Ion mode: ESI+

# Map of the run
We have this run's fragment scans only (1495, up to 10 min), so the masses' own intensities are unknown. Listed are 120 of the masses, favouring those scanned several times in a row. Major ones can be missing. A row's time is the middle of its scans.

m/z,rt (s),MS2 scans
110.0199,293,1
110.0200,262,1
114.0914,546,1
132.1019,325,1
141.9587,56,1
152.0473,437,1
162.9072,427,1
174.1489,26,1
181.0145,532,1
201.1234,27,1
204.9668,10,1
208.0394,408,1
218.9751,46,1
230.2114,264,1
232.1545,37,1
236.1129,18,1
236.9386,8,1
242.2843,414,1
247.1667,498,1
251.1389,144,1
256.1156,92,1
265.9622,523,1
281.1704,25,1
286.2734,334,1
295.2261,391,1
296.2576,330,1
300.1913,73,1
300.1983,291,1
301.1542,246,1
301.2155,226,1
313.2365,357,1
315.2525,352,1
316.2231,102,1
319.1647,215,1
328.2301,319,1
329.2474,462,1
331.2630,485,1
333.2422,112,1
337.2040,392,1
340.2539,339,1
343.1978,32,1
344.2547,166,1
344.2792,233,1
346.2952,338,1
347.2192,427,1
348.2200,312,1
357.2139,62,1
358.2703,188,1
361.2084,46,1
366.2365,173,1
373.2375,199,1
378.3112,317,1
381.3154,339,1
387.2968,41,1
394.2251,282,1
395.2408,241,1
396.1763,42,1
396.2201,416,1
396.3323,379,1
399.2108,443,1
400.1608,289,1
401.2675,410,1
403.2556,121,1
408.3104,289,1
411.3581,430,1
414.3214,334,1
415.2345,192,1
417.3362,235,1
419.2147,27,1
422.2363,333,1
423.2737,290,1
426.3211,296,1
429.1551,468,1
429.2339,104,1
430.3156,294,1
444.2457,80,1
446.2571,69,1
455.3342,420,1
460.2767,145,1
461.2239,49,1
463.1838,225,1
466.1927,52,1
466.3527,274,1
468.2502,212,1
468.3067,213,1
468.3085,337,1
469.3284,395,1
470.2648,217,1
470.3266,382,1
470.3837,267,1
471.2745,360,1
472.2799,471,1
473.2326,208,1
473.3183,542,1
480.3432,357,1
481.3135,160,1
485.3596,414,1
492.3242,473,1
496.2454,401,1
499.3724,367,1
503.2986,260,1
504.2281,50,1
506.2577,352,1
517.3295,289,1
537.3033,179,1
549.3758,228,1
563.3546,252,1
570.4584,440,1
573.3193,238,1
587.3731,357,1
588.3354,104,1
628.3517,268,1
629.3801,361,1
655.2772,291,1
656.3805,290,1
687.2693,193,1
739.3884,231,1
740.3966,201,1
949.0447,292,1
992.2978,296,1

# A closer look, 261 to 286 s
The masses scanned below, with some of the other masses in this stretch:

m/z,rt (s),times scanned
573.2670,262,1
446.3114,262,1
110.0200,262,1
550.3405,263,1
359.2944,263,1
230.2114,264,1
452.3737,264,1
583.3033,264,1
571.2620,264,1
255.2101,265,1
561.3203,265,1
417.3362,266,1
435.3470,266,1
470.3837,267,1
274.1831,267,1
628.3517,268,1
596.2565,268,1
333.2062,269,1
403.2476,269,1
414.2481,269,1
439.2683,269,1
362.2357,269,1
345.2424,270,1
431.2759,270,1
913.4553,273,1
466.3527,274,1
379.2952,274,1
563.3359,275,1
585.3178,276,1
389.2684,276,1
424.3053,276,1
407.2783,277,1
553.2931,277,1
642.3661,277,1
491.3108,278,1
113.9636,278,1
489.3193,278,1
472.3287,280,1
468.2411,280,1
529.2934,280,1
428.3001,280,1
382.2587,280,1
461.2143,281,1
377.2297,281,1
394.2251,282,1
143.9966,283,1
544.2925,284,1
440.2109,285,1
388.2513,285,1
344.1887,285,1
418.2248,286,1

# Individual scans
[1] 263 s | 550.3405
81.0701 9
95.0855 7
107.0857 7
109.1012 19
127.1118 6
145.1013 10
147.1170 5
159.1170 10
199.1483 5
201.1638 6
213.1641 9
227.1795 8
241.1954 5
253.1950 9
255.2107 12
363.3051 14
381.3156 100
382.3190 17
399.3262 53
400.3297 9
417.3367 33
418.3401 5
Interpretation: Ion C27H52NO8S+, likely [M+NH4]+ of C27H48O8S; structure open.

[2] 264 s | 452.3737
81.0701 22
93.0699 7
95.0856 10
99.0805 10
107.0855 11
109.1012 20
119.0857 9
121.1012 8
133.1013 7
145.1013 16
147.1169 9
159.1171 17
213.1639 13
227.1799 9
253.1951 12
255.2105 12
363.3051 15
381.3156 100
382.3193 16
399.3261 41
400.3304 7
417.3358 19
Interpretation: Ion C27H50NO4+, likely [M+NH4]+ of C27H46O4; structure open.
Possible structures for C27H46O4 [M+NH4]+ (probability): 3alpha,7alpha,12alpha-trihydroxy-5beta-cholestan-26-al, CC(C=O)CCCC(C)C1CCC2C3C(O)CC4CC(O)CCC4(C)C3CC(O)C12C: 0.12 | 5-Cholestene-3beta,7alpha,12alpha,25-tetrol, CC(CCCC(C)(C)O)C1CCC2C3C(O)C=C4CC(O)CCC4(C)C3CC(O)C12C: 0.04 | CC(CCC(O)C(C)(C)O)C1CCC2C3C(O)CC4CC(=O)CCC4(C)C3CCC12C: 0.03 | not listed: 0.81
Peak assignments: m/z 81.0701 C6H9+ | m/z 93.0699 C7H9+ | m/z 95.0856 C7H11+ | m/z 99.0805 C6H11O+ | m/z 107.0855 C8H11+ | m/z 109.1012 C8H13+ | m/z 119.0857 C9H11+ | m/z 121.1012 C9H13+ | m/z 133.1013 C10H13+ | m/z 145.1013 C11H13+ | m/z 147.1169 C11H15+ | m/z 159.1171 C12H15+ | m/z 213.1639 C16H21+ | m/z 227.1799 C17H23+ | m/z 363.3051 C27H39+ | m/z 381.3156 C27H41O+ | m/z 399.3261 C27H43O2+ (2 H2O + NH3 lost) | m/z 417.3358 C27H45O3+ (H2O + NH3 lost)

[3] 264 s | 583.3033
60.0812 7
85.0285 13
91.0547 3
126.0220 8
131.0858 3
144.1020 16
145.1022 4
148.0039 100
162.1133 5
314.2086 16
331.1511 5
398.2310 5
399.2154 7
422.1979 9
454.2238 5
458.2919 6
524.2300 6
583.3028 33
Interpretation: Small ions: 144.1020 C7H14NO2+, 85.0285 C4H5O2+, 60.0812 C3H10N+.

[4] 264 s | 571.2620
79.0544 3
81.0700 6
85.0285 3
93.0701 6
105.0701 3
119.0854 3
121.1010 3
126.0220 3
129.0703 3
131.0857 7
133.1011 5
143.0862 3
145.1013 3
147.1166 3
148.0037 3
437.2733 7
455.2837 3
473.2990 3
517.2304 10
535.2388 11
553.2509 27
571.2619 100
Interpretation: Losses from the precursor: H2O to 553.2509, 3 H2O to 517.2304. Small ions: 147.1166 C11H15+, 145.1013 C11H13+, 143.0862 C11H11+, 133.1011 C10H13+, 131.0857 C10H11+, 129.0703 C10H9+, 121.1010 C9H13+, 119.0854 C9H11+, 105.0701 C8H9+, 93.0701 C7H9+, 85.0285 C4H5O2+, 81.0700 C6H9+, 79.0544 C6H7+. Tentative formulas, best first: C25H39N4O11+ 0.18.

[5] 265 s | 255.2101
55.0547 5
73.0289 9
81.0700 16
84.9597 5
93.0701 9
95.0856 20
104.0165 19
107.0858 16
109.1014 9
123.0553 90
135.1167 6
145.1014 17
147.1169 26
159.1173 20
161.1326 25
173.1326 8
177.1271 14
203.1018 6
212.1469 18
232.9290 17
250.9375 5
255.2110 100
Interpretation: Ion formula probably C19H27+. May be an in-source fragment.

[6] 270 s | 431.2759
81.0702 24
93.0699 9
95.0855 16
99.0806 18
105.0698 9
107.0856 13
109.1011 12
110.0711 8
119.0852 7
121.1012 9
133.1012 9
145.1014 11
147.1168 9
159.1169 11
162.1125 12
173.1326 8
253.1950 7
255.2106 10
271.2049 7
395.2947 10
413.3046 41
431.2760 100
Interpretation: Ion C24H40NaO5+, likely [M+Na]+ of C24H40O5; structure open. Class: Steroids and steroid derivatives.
Possible structures for C24H40O5 [M+Na]+ (probability): cholic acid, CC(CCC(=O)O)C1CCC2C3C(O)CC4CC(O)CCC4(C)C3CC(O)C12C: 0.22 | CC(C(=O)OCCO)C1CCC2C3C(O)CC4CC(O)CCC4(C)C3CCC12C: 0.05 | 3alpha,11beta,12beta-Trihydroxy-5beta-cholan-24-oic Acid, CC(CCC(=O)O)C1CCC2C3CCC4CC(O)CCC4(C)C3C(O)C(O)C12C: 0.04 | 6a,12a-Dihydroxylithocholic acid, CC(CCC(=O)O)C1CCC2C3CC(O)C4CC(O)CCC4(C)C3CC(O)C12C: 0.04 | 1,3,12-Trihydroxycholan-24-oic acid, CC(CCC(=O)O)C1CCC2C3CCC4CC(O)CC(O)C4(C)C3CC(O)C12C: 0.03 | not listed: 0.62
Peak assignments: m/z 81.0702 C6H9+ | m/z 93.0699 C7H9+ | m/z 95.0855 C7H11+ | m/z 99.0806 C6H11O+ | m/z 105.0698 C8H9+ | m/z 107.0856 C8H11+ | m/z 109.1011 C8H13+ | m/z 119.0852 C9H11+ | m/z 121.1012 C9H13+ | m/z 133.1012 C10H13+ | m/z 145.1014 C11H13+ | m/z 147.1168 C11H15+ | m/z 159.1169 C12H15+ | m/z 173.1326 C13H17+ | m/z 255.2106 C19H27+ | m/z 271.2049 C19H27O+ | m/z 431.2760 precursor

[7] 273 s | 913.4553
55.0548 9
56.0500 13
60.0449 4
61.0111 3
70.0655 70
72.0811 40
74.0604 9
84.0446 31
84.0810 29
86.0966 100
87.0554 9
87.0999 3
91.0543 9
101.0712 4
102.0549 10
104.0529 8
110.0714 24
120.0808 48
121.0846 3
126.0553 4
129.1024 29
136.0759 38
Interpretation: Small ions: 136.0759 C8H10NO+, 129.1024 C6H13N2O+, 120.0808 C8H10N+, 110.0714 C5H8N3+, 102.0549 C4H8NO2+, 91.0543 C7H7+, 87.0554 C3H7N2O+, 86.0966 C5H12N+, 84.0810 C5H10N+, 84.0446 C4H6NO+, 74.0604 C3H8NO+, 72.0811 C4H10N+, 70.0655 C4H8N+, 56.0500 C3H6N+, 55.0548 C4H7+.

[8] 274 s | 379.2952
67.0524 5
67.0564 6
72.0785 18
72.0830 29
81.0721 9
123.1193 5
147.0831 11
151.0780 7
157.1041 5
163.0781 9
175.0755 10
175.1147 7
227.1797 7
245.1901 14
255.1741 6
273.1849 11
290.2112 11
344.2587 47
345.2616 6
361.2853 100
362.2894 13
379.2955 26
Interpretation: Ion formula probably C22H39N2O3+. This scan alone may not settle the call.
Peak assignments: m/z 175.0755 C11H11O2+ | m/z 245.1901 C17H25O+ | m/z 290.2112 C18H28NO2+ (C4H11NO lost) | m/z 344.2587 C22H34NO2+ (H2O + NH3 lost) | m/z 361.2853 C22H37N2O2+ (H2O lost) | m/z 379.2955 precursor

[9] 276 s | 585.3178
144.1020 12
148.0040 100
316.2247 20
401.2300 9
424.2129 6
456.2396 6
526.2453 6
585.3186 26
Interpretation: Ion formula probably C27H50N2NaO8S+.
Possible structures for C27H50N2O8S [M+Na]+ (probability): C[N+](C)(C)CC(CC(=O)[O-])OC(=O)CCCCCCCC=CCCCCCCCC(=O)NCCS(=O)(=O)O (in silico): 0.15 | not listed: 0.85
Peak assignments: m/z 144.1020 C7H14NO2+ | m/z 316.2247 C18H31NNaO2+ | m/z 424.2129 C20H35NNaO5S+ | m/z 456.2396 C21H39NNaO6S+ | m/z 526.2453 C24H41NNaO8S+ (C3H9N lost) | m/z 585.3186 precursor

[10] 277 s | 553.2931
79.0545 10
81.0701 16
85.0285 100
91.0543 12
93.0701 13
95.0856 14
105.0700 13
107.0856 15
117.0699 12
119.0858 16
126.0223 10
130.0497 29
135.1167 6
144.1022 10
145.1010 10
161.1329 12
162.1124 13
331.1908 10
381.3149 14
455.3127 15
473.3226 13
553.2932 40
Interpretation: Small ions: 162.1124 C7H16NO3+, 161.1329 C12H17+, 145.1010 C11H13+, 144.1022 C7H14NO2+, 135.1167 C10H15+, 130.0497 C5H8NO3+, 119.0858 C9H11+, 117.0699 C9H9+, 107.0856 C8H11+, 105.0700 C8H9+, 95.0856 C7H11+, 93.0701 C7H9+, 91.0543 C7H7+, 85.0285 C4H5O2+, 81.0701 C6H9+, 79.0545 C6H7+. Tentative formulas, best first: C28H45N2O7S+ 0.12.

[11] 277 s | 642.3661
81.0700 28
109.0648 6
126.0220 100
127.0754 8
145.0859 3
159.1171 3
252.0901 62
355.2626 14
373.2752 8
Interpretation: Ion formula probably C33H56NO9S+.
Peak assignments: m/z 81.0700 C6H9+ | m/z 109.0648 C7H9O+ | m/z 126.0220 C2H8NO3S+ | m/z 127.0754 C7H11O2+ | m/z 252.0901 C9H18NO5S+ | m/z 355.2626 C24H35O2+ | m/z 373.2752 C24H37O3+

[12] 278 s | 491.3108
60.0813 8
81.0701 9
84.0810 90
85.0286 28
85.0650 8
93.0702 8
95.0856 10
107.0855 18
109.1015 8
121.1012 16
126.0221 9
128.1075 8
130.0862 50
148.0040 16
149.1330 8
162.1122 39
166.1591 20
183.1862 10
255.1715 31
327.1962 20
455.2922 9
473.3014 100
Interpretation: Ion formula C27H43N2O6+; adduct and structure open. This scan alone may not settle the call.
Peak assignments: m/z 60.0813 C3H10N+ | m/z 81.0701 C6H9+ | m/z 84.0810 C5H10N+ | m/z 85.0286 C4H5O2+ | m/z 85.0650 C5H9O+ | m/z 93.0702 C7H9+ | m/z 95.0856 C7H11+ | m/z 107.0855 C8H11+ | m/z 109.1015 C8H13+ | m/z 121.1012 C9H13+ | m/z 128.1075 C7H14NO+ | m/z 130.0862 C6H12NO2+ | m/z 149.1330 C11H17+ | m/z 162.1122 C7H16NO3+ | m/z 166.1591 C11H20N+ | m/z 183.1862 C11H23N2+ | m/z 255.1715 C13H23N2O3+ | m/z 327.1962 C21H27O3+ | m/z 455.2922 C27H39N2O4+ (2 H2O lost) | m/z 473.3014 C27H41N2O5+ (H2O lost)

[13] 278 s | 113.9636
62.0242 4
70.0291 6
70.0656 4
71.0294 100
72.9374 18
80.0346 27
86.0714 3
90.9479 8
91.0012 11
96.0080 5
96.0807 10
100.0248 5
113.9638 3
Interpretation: Reads as iron adduct ion (FeC2H4NO+). This scan alone may not settle the call.

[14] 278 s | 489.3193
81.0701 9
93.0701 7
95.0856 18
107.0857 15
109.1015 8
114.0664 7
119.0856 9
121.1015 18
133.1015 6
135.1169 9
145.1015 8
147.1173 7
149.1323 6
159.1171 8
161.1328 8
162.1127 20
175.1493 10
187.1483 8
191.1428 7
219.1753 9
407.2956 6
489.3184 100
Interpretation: Small ions: 162.1127 C7H16NO3+, 161.1328 C12H17+, 159.1171 C12H15+, 149.1323 C11H17+, 147.1173 C11H15+, 145.1015 C11H13+, 135.1169 C10H15+, 133.1015 C10H13+, 121.1015 C9H13+, 119.0856 C9H11+, 114.0664 C4H8N3O+, 109.1015 C8H13+, 107.0857 C8H11+, 95.0856 C7H11+, 93.0701 C7H9+, 81.0701 C6H9+.

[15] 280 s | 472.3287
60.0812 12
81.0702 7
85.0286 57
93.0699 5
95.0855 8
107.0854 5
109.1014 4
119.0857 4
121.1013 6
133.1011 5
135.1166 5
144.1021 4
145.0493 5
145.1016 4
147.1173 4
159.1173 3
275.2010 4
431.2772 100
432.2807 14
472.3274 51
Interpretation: Ion formula C25H46NO7+; adduct and structure open.

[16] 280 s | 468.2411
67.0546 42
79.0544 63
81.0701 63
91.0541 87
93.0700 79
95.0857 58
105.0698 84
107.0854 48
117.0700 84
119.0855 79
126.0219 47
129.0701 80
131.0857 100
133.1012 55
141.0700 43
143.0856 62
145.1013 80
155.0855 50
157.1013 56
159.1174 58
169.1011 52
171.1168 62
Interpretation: Tentative formulas, best first: C24H38NO6S+ 0.85. Under C24H38NO6S+: peaks explained: 171.1168 C13H15+, 169.1011 C13H13+, 159.1174 C12H15+, 157.1013 C12H13+, 155.0855 C12H11+, 145.1013 C11H13+, 143.0856 C11H11+, 141.0700 C11H9+, 133.1012 C10H13+, 131.0857 C10H11+, 129.0701 C10H9+, 126.0219 C2H8NO3S+, 119.0855 C9H11+, 117.0700 C9H9+, 107.0854 C8H11+, 105.0698 C8H9+, 95.0857 C7H11+, 93.0700 C7H9+, 91.0541 C7H7+, 81.0701 C6H9+, 79.0544 C6H7+, 67.0546 C5H7+.

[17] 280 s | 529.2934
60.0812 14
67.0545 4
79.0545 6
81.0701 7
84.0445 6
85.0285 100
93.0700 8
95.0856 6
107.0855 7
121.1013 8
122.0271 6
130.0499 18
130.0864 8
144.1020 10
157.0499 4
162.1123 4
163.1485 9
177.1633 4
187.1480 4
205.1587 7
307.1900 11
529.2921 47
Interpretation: Tentative formulas, best first: C26H45N2O7S+ 0.52. Under C26H45N2O7S+: assigned product ions: 307.1900 C18H27O4+, 205.1587 C14H21O+, 163.1485 C12H19+, 157.0499 C7H9O4+, 144.1020 C7H14NO2+, 130.0864 C6H12NO2+, 130.0499 C5H8NO3+, 122.0271 C3H8NO2S+, 121.1013 C9H13+, 107.0855 C8H11+, 95.0856 C7H11+, 93.0700 C7H9+, 85.0285 C4H5O2+, 84.0445 C4H6NO+, 81.0701 C6H9+, 79.0545 C6H7+, 67.0545 C5H7+, 60.0812 C3H10N+.

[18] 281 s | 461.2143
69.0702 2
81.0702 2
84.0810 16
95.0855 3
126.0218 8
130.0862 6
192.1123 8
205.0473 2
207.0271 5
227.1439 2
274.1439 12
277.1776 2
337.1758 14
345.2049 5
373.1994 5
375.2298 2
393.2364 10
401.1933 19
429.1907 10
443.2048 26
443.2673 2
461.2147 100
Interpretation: Losses from the precursor: H2O to 443.2048, C2H4O2 to 401.1933. Small ions: 130.0862 C6H12NO2+, 95.0855 C7H11+, 84.0810 C5H10N+, 81.0702 C6H9+, 69.0702 C5H9+.

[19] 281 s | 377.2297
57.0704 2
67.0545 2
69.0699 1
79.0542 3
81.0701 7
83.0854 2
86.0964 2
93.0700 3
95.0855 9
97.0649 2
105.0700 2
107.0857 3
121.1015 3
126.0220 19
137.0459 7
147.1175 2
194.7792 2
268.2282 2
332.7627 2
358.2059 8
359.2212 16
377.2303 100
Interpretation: Ion formula probably C20H34NaO5+.

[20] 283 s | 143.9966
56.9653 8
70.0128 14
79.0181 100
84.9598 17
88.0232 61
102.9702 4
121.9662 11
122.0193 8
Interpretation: Reads as inorganic or metal-containing ion. This scan alone may not settle the call.

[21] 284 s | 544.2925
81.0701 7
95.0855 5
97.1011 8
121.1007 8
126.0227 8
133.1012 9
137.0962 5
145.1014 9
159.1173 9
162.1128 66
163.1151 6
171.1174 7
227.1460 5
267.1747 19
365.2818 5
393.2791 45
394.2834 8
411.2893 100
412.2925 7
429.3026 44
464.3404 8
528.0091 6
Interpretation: Small ions: 171.1174 C13H15+, 162.1128 C7H16NO3+, 159.1173 C12H15+, 145.1014 C11H13+, 133.1012 C10H13+, 121.1007 C9H13+, 97.1011 C7H13+, 95.0855 C7H11+, 81.0701 C6H9+.

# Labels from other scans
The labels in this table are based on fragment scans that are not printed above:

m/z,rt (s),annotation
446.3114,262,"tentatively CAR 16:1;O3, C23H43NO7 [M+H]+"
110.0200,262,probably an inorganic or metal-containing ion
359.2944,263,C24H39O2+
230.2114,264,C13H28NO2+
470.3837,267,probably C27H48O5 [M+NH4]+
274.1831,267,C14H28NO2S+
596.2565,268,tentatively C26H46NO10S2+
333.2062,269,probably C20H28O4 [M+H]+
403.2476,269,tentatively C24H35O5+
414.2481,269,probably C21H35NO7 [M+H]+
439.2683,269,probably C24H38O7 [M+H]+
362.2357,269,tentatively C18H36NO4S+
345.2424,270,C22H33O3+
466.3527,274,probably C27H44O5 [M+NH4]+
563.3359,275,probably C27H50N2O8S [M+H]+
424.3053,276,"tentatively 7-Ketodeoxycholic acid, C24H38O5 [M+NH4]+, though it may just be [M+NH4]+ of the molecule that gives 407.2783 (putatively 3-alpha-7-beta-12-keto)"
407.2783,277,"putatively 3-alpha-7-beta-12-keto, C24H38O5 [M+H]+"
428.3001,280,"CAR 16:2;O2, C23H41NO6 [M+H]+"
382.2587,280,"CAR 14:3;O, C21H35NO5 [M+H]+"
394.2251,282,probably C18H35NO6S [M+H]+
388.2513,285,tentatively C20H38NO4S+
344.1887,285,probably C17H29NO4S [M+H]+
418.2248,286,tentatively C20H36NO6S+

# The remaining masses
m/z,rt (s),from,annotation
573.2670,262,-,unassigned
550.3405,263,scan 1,probably C27H48O8S [M+NH4]+
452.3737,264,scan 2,probably C27H46O4 [M+NH4]+
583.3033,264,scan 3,unassigned
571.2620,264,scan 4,unassigned
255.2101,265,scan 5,tentatively C19H27+
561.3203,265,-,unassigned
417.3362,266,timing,probably [M+H-2H2O]+ of the molecule that gives 470.3837 (C27H48O5)
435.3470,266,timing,probably [M+H-H2O]+ of the molecule that gives 470.3837 (C27H48O5)
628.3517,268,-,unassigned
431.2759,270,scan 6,probably C24H40O5 [M+Na]+
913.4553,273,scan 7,unassigned
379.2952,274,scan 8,tentatively C22H39N2O3+
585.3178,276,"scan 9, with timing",probably [M+Na]+ of the molecule that gives 563.3359 (C27H50N2O8S)
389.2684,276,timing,probably [M+H-H2O]+ of the molecule that gives 407.2783 (putatively 3-alpha-7-beta-12-keto)
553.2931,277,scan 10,unassigned
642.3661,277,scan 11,tentatively C33H56NO9S+
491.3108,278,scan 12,probably C27H43N2O6+
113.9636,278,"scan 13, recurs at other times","probably an iron adduct ion (perhaps background, or a peak's tail)"
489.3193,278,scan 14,unassigned
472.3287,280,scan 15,probably C25H46NO7+
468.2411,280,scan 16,unassigned
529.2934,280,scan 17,unassigned
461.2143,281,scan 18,unassigned
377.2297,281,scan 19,tentatively C20H34NaO5+
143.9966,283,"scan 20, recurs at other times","probably an inorganic or metal-containing ion (perhaps background, or a peak's tail)"
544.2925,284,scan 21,unassigned
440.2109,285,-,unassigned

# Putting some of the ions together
- At 267 s, 3 masses probably come from one molecule, C27H48O5: 470.3837 [M+NH4]+, 435.3470 [M+H-H2O]+ and 417.3362 [M+H-2H2O]+.
- At 275 s, 2 masses probably come from one molecule, C27H50N2O8S: 563.3359 [M+H]+ and 585.3178 [M+Na]+.
- At 277 s, 2 masses probably come from one molecule, putatively 3-alpha-7-beta-12-keto (C24H38O5): 407.2783 [M+H]+ and 389.2684 [M+H-H2O]+.